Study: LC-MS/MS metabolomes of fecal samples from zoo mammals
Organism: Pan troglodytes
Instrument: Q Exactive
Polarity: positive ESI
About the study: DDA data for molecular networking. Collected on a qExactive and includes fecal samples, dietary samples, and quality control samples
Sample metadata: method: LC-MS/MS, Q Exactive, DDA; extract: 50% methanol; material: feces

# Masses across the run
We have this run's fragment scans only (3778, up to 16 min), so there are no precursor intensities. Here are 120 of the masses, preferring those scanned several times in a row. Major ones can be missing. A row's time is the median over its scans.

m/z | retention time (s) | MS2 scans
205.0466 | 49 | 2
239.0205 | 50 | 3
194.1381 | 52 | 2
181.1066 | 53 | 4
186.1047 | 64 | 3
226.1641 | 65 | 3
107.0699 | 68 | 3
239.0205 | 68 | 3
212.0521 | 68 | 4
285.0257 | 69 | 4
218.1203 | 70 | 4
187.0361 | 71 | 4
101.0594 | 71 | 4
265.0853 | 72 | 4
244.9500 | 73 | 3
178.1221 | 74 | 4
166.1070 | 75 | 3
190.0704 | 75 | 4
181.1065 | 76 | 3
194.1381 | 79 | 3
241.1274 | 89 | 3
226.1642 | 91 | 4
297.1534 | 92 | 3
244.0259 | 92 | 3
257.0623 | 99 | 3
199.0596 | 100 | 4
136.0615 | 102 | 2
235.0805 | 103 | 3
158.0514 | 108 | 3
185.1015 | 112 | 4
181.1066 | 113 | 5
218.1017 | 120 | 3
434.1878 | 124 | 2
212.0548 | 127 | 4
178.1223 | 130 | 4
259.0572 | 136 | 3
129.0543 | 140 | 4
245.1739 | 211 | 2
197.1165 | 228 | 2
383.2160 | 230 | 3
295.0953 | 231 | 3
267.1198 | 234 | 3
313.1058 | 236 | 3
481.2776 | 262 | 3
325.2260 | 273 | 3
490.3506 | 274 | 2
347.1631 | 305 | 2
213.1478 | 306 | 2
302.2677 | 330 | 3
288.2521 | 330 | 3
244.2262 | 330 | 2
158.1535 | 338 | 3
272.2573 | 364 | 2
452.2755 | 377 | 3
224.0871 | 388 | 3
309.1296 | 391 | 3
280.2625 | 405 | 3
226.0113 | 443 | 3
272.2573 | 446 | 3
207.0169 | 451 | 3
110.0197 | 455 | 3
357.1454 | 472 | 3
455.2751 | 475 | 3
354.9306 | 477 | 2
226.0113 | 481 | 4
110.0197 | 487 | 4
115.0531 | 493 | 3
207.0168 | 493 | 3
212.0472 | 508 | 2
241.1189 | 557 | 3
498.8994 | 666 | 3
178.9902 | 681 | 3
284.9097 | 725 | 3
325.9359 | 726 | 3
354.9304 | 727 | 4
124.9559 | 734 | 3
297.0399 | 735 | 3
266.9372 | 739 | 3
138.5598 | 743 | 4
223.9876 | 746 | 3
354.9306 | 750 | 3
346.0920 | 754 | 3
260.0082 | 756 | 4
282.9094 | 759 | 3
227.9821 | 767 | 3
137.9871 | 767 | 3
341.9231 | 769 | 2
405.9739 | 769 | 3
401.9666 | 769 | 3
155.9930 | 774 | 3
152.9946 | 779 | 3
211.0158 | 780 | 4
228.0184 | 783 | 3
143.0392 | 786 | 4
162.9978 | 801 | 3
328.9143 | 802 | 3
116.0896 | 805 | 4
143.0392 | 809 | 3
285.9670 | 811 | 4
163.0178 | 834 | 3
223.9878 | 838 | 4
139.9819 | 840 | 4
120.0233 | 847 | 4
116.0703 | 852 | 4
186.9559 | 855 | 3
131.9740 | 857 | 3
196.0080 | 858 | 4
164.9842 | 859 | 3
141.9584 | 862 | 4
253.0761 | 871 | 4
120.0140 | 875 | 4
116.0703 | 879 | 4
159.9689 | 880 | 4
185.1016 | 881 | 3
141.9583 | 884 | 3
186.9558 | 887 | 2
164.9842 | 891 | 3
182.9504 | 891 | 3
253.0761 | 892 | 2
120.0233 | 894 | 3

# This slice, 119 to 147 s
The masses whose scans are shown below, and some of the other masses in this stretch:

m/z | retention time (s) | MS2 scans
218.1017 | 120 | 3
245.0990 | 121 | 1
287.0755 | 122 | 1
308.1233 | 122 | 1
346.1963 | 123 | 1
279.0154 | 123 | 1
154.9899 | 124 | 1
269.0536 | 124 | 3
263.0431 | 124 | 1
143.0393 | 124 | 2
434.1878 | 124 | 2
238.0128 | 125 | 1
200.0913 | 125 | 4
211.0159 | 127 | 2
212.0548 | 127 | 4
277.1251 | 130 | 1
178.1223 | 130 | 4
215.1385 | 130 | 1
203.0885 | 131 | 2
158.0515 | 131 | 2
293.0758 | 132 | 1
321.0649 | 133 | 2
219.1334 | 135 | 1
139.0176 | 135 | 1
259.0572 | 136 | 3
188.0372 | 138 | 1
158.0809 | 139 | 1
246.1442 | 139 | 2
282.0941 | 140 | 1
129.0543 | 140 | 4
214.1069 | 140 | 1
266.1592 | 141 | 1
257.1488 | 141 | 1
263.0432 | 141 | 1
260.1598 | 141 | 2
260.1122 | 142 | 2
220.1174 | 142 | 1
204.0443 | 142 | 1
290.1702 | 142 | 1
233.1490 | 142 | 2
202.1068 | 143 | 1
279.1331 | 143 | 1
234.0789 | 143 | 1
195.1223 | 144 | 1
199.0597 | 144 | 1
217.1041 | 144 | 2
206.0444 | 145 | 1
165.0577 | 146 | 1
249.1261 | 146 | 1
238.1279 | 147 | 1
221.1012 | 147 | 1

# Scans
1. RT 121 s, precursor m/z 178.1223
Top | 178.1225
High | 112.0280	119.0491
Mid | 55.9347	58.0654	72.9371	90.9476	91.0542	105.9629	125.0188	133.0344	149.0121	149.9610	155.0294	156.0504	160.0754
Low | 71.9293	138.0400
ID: Ion formula probably C11H16NO+.

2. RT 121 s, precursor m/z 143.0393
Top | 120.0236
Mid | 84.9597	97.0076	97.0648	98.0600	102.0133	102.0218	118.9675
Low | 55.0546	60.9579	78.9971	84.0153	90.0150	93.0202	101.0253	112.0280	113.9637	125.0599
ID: By mass alone: 98.0600 C5H8NO+, 97.0648 C6H9O+.

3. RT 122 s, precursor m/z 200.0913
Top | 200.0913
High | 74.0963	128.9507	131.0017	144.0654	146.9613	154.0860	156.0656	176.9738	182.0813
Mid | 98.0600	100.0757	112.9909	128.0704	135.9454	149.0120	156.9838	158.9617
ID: Ion formula C9H14NO4+; adduct and structure open. A better scan would help confirm this.

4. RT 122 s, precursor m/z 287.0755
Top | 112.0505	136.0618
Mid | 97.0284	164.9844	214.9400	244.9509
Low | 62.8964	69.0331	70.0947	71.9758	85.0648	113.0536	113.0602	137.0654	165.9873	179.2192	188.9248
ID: By mass alone: 136.0618 C5H6N5+, 112.0505 C4H6N3O+, 97.0284 C5H5O2+.

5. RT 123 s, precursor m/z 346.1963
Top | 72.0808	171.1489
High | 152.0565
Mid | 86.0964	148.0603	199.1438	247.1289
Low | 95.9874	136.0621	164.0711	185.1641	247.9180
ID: [M+H]+ of C15H27N3O6; a weak lead is Val-Val-Glu, CC(C)C(N)C(=O)NC(C(=O)NC(CCC(=O)O)C(=O)O)C(C)C or something close to it. (p = 0.63). Likely class: Polypeptides.
Fragment ions:
- 247.1289 C10H19N2O5+
- 199.1438 C10H19N2O2+
- 185.1641 C10H21N2O+
- 171.1489 C9H19N2O+
- 148.0603 C5H10NO4+
- 86.0964 C5H12N+
- 72.0808 C4H10N+

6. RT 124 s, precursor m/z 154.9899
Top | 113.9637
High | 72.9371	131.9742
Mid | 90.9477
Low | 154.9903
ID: Reads as inorganic or metal-containing ion. (p = 0.80)

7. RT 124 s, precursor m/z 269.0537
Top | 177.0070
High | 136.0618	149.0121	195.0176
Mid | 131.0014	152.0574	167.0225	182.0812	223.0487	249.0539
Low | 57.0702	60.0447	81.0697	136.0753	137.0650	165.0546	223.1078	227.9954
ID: Reads as metal adduct ion. A better scan would help confirm this. (p = 0.75)

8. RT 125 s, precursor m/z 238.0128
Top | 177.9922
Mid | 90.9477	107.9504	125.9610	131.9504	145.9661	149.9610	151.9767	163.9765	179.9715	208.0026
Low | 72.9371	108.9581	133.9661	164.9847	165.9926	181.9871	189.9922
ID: Reads as inorganic or metal-containing ion. (p = 0.80)

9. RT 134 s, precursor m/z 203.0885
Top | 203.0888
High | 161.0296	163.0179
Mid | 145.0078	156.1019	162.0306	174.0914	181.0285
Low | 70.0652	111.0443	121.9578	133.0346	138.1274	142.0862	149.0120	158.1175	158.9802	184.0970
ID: Ion formula probably C7H16NaO5+. Another ion of the same compound would help confirm this.

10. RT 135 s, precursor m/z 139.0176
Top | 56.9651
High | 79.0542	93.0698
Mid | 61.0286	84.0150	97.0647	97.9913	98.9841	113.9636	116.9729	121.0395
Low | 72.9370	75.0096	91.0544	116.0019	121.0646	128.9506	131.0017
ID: Probably not a sample metabolite as such: calcium adduct ion, CaC4H7N2O+. A better scan would help confirm this. (p = 0.90)

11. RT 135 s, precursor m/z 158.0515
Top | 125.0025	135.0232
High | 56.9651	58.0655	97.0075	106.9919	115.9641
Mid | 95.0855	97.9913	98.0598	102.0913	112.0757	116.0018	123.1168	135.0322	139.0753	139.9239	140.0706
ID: By mass alone: 112.0757 C6H10NO+, 98.0598 C5H8NO+.

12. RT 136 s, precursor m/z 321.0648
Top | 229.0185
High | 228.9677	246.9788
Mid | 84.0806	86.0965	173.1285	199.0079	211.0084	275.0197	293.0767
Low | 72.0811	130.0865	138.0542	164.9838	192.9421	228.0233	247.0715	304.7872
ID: Probably not a sample metabolite as such: iron adduct ion, FeC15H18N2ONa+. A better scan would help confirm this. (p = 0.71)

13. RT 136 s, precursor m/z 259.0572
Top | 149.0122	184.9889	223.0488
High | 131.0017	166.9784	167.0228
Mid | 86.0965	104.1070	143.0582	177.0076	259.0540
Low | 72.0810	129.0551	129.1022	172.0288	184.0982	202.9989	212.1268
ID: Unknown.

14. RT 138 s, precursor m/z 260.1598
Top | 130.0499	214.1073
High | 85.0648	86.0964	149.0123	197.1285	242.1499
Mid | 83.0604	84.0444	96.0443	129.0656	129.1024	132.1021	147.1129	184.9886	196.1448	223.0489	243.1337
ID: Likely formula C11H21N3O4 ([M+H]+, ion C11H22N3O4+). (p = 0.91). Likely class: Carboxylic acids and derivatives. A better scan would help confirm this.
Fragment ions:
- 243.1337 C11H19N2O4+
- 242.1499 C11H20N3O3+
- 214.1073 C10H16NO4+
- 197.1285 C10H17N2O2+
- 196.1448 C10H18N3O+
- 147.1129 C6H15N2O2+
- 132.1021 C6H14NO2+
- 130.0499 C5H8NO3+
- 129.1024 C6H13N2O+
- 129.0656 C5H9N2O2+
- 96.0443 C5H6NO+
- 86.0964 C5H12N+
- 85.0648 C5H9O+
- 84.0444 C4H6NO+
- 83.0604 C4H7N2+

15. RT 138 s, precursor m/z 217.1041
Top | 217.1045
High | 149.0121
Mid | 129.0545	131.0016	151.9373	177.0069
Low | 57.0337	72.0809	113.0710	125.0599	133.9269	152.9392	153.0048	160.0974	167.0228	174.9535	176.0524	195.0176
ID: Ion formula probably C8H18NaO5+. Another ion of the same compound would help confirm this.

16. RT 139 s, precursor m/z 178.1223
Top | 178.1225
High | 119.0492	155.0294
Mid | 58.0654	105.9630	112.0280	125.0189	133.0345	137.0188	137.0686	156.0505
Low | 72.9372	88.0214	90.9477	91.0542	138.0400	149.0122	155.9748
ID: Ion formula probably C11H16NO+.

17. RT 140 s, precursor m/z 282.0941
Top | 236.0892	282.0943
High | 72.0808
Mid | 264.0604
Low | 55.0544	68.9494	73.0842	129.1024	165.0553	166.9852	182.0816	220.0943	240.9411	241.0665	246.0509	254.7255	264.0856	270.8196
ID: Likely formula C11H17NO6 ([M+Na]+, ion C11H17NNaO6+). Another ion of the same compound would help confirm this. (p = 0.85).
Fragment ions:
- 282.0943 C11H17NNaO6+ precursor
- 236.0892 C10H15NNaO4+
- 72.0808 C4H10N+

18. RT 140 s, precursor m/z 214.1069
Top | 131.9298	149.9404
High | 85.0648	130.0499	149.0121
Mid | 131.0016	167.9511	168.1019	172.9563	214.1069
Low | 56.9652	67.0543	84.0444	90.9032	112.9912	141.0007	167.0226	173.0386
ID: Ion formula C10H16NO4+; adduct and structure open. Possibly formed in the source. Some main peaks are unassigned, so the spectrum may be mixed.

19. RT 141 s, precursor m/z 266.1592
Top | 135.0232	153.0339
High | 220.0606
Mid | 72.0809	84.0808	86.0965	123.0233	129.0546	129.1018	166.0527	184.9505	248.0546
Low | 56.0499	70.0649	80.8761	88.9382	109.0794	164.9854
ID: Losses from the precursor: C6H12O6 to 86.0965. By mass alone: 86.0965 C5H12N+, 84.0808 C5H10N+, 72.0809 C4H10N+.

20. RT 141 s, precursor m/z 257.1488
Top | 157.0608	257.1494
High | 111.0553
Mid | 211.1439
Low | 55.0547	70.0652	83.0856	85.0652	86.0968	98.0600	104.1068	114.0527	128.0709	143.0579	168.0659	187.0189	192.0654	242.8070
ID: Ion formula probably C12H21N2O4+. (p = 0.79).
Fragment ions:
- 257.1494 C12H21N2O4+ precursor
- 211.1439 C11H19N2O2+
- 157.0608 C6H9N2O3+
- 111.0553 C5H7N2O+

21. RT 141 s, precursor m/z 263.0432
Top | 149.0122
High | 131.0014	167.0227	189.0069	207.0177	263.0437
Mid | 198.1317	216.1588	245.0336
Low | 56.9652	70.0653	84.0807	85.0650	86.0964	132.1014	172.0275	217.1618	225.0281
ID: Reads as metal adduct ion. (p = 0.53)

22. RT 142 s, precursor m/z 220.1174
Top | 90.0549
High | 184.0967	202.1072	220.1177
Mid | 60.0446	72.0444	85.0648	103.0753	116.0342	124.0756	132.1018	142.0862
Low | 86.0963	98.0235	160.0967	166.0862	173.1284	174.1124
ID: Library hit: pantothenic acid; C9H17NO5; [M+H]+; CC(C)(CO)C(O)C(=O)NCCC(=O)O.
Fragment ions:
- 220.1177 C9H18NO5+ precursor
- 202.1072 C9H16NO4+
- 184.0967 C9H14NO3+
- 174.1124 C8H16NO3+
- 166.0862 C9H12NO2+
- 160.0967 C7H14NO3+
- 142.0862 C7H12NO2+
- 124.0756 C7H10NO+
- 116.0342 C4H6NO3+
- 103.0753 C5H11O2+
- 98.0235 C4H4NO2+
- 90.0549 C3H8NO2+
- 86.0963 C5H12N+
- 85.0648 C5H9O+
- 72.0444 C3H6NO+

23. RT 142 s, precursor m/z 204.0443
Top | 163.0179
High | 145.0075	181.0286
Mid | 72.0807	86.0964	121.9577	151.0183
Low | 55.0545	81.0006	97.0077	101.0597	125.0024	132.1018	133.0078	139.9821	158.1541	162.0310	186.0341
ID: By mass alone: 72.0807 C4H10N+.

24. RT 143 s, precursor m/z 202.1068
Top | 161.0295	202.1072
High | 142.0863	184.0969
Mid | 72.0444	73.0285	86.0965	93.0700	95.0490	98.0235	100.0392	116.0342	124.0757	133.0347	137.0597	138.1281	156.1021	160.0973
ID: Elutes with scan 22, and the two masses fit one molecule, C9H17NO5, as [M+H]+ there and [M+H-H2O]+ here. [M+H-H2O]+ of C9H17NO5; best candidate, uncertain: pantothenic acid, CC(C)(CO)C(O)C(=O)NCCC(=O)O. (p = 0.58).
Fragment ions:
- 202.1072 C9H16NO4+ precursor
- 184.0969 C9H14NO3+
- 160.0973 C7H14NO3+
- 156.1021 C8H14NO2+
- 142.0863 C7H12NO2+
- 137.0597 C8H9O2+
- 124.0757 C7H10NO+
- 116.0342 C4H6NO3+
- 100.0392 C4H6NO2+
- 98.0235 C4H4NO2+
- 95.0490 C6H7O+
- 93.0700 C7H9+
- 86.0965 C5H12N+
- 73.0285 C3H5O2+
- 72.0444 C3H6NO+
Candidates for C9H17NO5 [M+H-H2O]+, with the chance of each:
- pantothenic acid, CC(C)(CO)C(O)C(=O)NCCC(=O)O (0.58)
- other (0.42)

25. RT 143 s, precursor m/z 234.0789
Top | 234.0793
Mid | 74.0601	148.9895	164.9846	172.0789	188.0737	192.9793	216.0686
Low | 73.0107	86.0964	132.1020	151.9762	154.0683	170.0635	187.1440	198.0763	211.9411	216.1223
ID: Losses from the precursor: H2O to 216.0686, CH2O2 to 188.0737, CH2O2 + H2O to 170.0635. By mass alone: 132.1020 C6H14NO2+, 86.0964 C5H12N+, 74.0601 C3H8NO+.

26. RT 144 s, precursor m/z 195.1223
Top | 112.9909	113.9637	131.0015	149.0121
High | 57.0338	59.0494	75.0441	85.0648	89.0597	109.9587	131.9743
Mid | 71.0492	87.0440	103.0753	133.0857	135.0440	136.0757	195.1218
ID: Ion formula probably C8H19O5+. Some main peaks are unassigned, so the spectrum may be mixed.

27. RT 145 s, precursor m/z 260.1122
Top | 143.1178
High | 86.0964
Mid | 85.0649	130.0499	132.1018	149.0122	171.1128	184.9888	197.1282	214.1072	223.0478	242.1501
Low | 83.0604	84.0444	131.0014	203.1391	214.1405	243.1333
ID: Elutes with scan 17, and the two masses fit one molecule, C11H17NO6, as [M+Na]+ there and [M+H]+ here. That would make the ion C11H18NO6+.

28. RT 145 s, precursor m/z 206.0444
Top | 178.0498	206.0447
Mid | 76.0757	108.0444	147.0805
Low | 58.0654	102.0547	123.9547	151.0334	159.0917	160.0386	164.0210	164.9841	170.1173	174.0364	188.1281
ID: Likely formula C10H7NO4 ([M+H]+, ion C10H8NO4+). (p = 0.80). Likely class: Quinolines and derivatives.
Fragment ions:
- 206.0447 C10H8NO4+ precursor
- 178.0498 C9H8NO3+
- 160.0386 C9H6NO2+
- 108.0444 C6H6NO+

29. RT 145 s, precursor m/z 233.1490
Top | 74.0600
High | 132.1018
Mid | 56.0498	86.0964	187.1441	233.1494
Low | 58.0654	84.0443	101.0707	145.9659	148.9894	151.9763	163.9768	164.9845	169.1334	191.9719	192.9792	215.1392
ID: Likely formula C10H20N2O4 ([M+H]+, ion C10H21N2O4+). (p = 0.99).
Fragment ions:
- 233.1494 C10H21N2O4+ precursor
- 187.1441 C9H19N2O2+
- 132.1018 C6H14NO2+
- 86.0964 C5H12N+
- 74.0600 C3H8NO+
- 56.0498 C3H6N+

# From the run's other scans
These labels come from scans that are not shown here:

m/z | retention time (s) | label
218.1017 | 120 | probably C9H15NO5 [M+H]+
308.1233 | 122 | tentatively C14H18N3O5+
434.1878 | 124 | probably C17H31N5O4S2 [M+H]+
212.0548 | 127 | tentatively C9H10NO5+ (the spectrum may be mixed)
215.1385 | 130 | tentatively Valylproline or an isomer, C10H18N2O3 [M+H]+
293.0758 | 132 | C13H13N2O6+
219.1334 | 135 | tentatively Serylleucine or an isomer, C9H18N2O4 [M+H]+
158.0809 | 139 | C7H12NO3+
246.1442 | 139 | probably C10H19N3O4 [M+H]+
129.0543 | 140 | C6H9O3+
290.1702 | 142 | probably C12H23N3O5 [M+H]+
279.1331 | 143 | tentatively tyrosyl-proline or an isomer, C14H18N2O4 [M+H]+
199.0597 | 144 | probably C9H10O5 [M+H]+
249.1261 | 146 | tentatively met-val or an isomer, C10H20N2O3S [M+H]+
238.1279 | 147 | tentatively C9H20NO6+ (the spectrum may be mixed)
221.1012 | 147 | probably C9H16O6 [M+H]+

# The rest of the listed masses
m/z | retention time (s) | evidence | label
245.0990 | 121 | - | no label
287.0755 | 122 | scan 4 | no label
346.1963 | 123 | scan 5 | tentatively Val-Val-Glu or an isomer, C15H27N3O6 [M+H]+
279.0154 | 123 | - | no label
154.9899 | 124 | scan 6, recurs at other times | probably an inorganic or metal-containing ion (perhaps background, or a peak's tail)
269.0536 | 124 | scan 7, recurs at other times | probably a metal adduct ion (perhaps background, or a peak's tail)
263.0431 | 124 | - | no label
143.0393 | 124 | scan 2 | no label
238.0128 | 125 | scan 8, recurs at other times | probably an inorganic or metal-containing ion (perhaps background, or a peak's tail)
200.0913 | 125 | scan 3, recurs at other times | probably C9H14NO4+ (perhaps background, or a peak's tail)
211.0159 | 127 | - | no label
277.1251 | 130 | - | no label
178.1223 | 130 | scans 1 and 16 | tentatively C11H16NO+
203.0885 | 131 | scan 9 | tentatively C7H16NaO5+
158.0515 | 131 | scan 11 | no label
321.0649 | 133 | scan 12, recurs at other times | probably an iron adduct ion (perhaps background, or a peak's tail)
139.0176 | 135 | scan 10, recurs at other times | probably a calcium adduct ion (perhaps background, or a peak's tail)
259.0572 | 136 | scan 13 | no label
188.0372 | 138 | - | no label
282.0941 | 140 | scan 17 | probably C11H17NO6 [M+Na]+
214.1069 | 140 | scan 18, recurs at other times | probably C10H16NO4+ (the spectrum may be mixed) (perhaps background, or a peak's tail)
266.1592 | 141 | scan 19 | no label
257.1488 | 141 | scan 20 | tentatively C12H21N2O4+
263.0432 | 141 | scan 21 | probably a metal adduct ion
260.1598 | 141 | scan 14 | probably C11H21N3O4 [M+H]+
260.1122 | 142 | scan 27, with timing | probably [M+H]+ of the molecule that gives 282.0941 (C11H17NO6)
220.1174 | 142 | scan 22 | putatively pantothenic acid, C9H17NO5 [M+H]+
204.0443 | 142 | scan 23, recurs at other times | no label (perhaps background, or a peak's tail)
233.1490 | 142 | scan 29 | probably C10H20N2O4 [M+H]+
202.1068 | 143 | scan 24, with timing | probably [M+H-H2O]+ of the molecule that gives 220.1174 (putatively pantothenic acid)
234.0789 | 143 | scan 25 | no label
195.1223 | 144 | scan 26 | tentatively C8H19O5+ (the spectrum may be mixed)
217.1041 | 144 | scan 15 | tentatively C8H18NaO5+
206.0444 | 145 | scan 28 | probably C10H7NO4 [M+H]+
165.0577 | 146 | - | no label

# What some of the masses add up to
- At 140 s, 2 masses probably come from one molecule, C11H17NO6: 282.0941 [M+Na]+ and 260.1122 [M+H]+.
- At 142 s, 2 masses probably come from one molecule, putatively pantothenic acid (C9H17NO5): 220.1174 [M+H]+ and 202.1068 [M+H-H2O]+.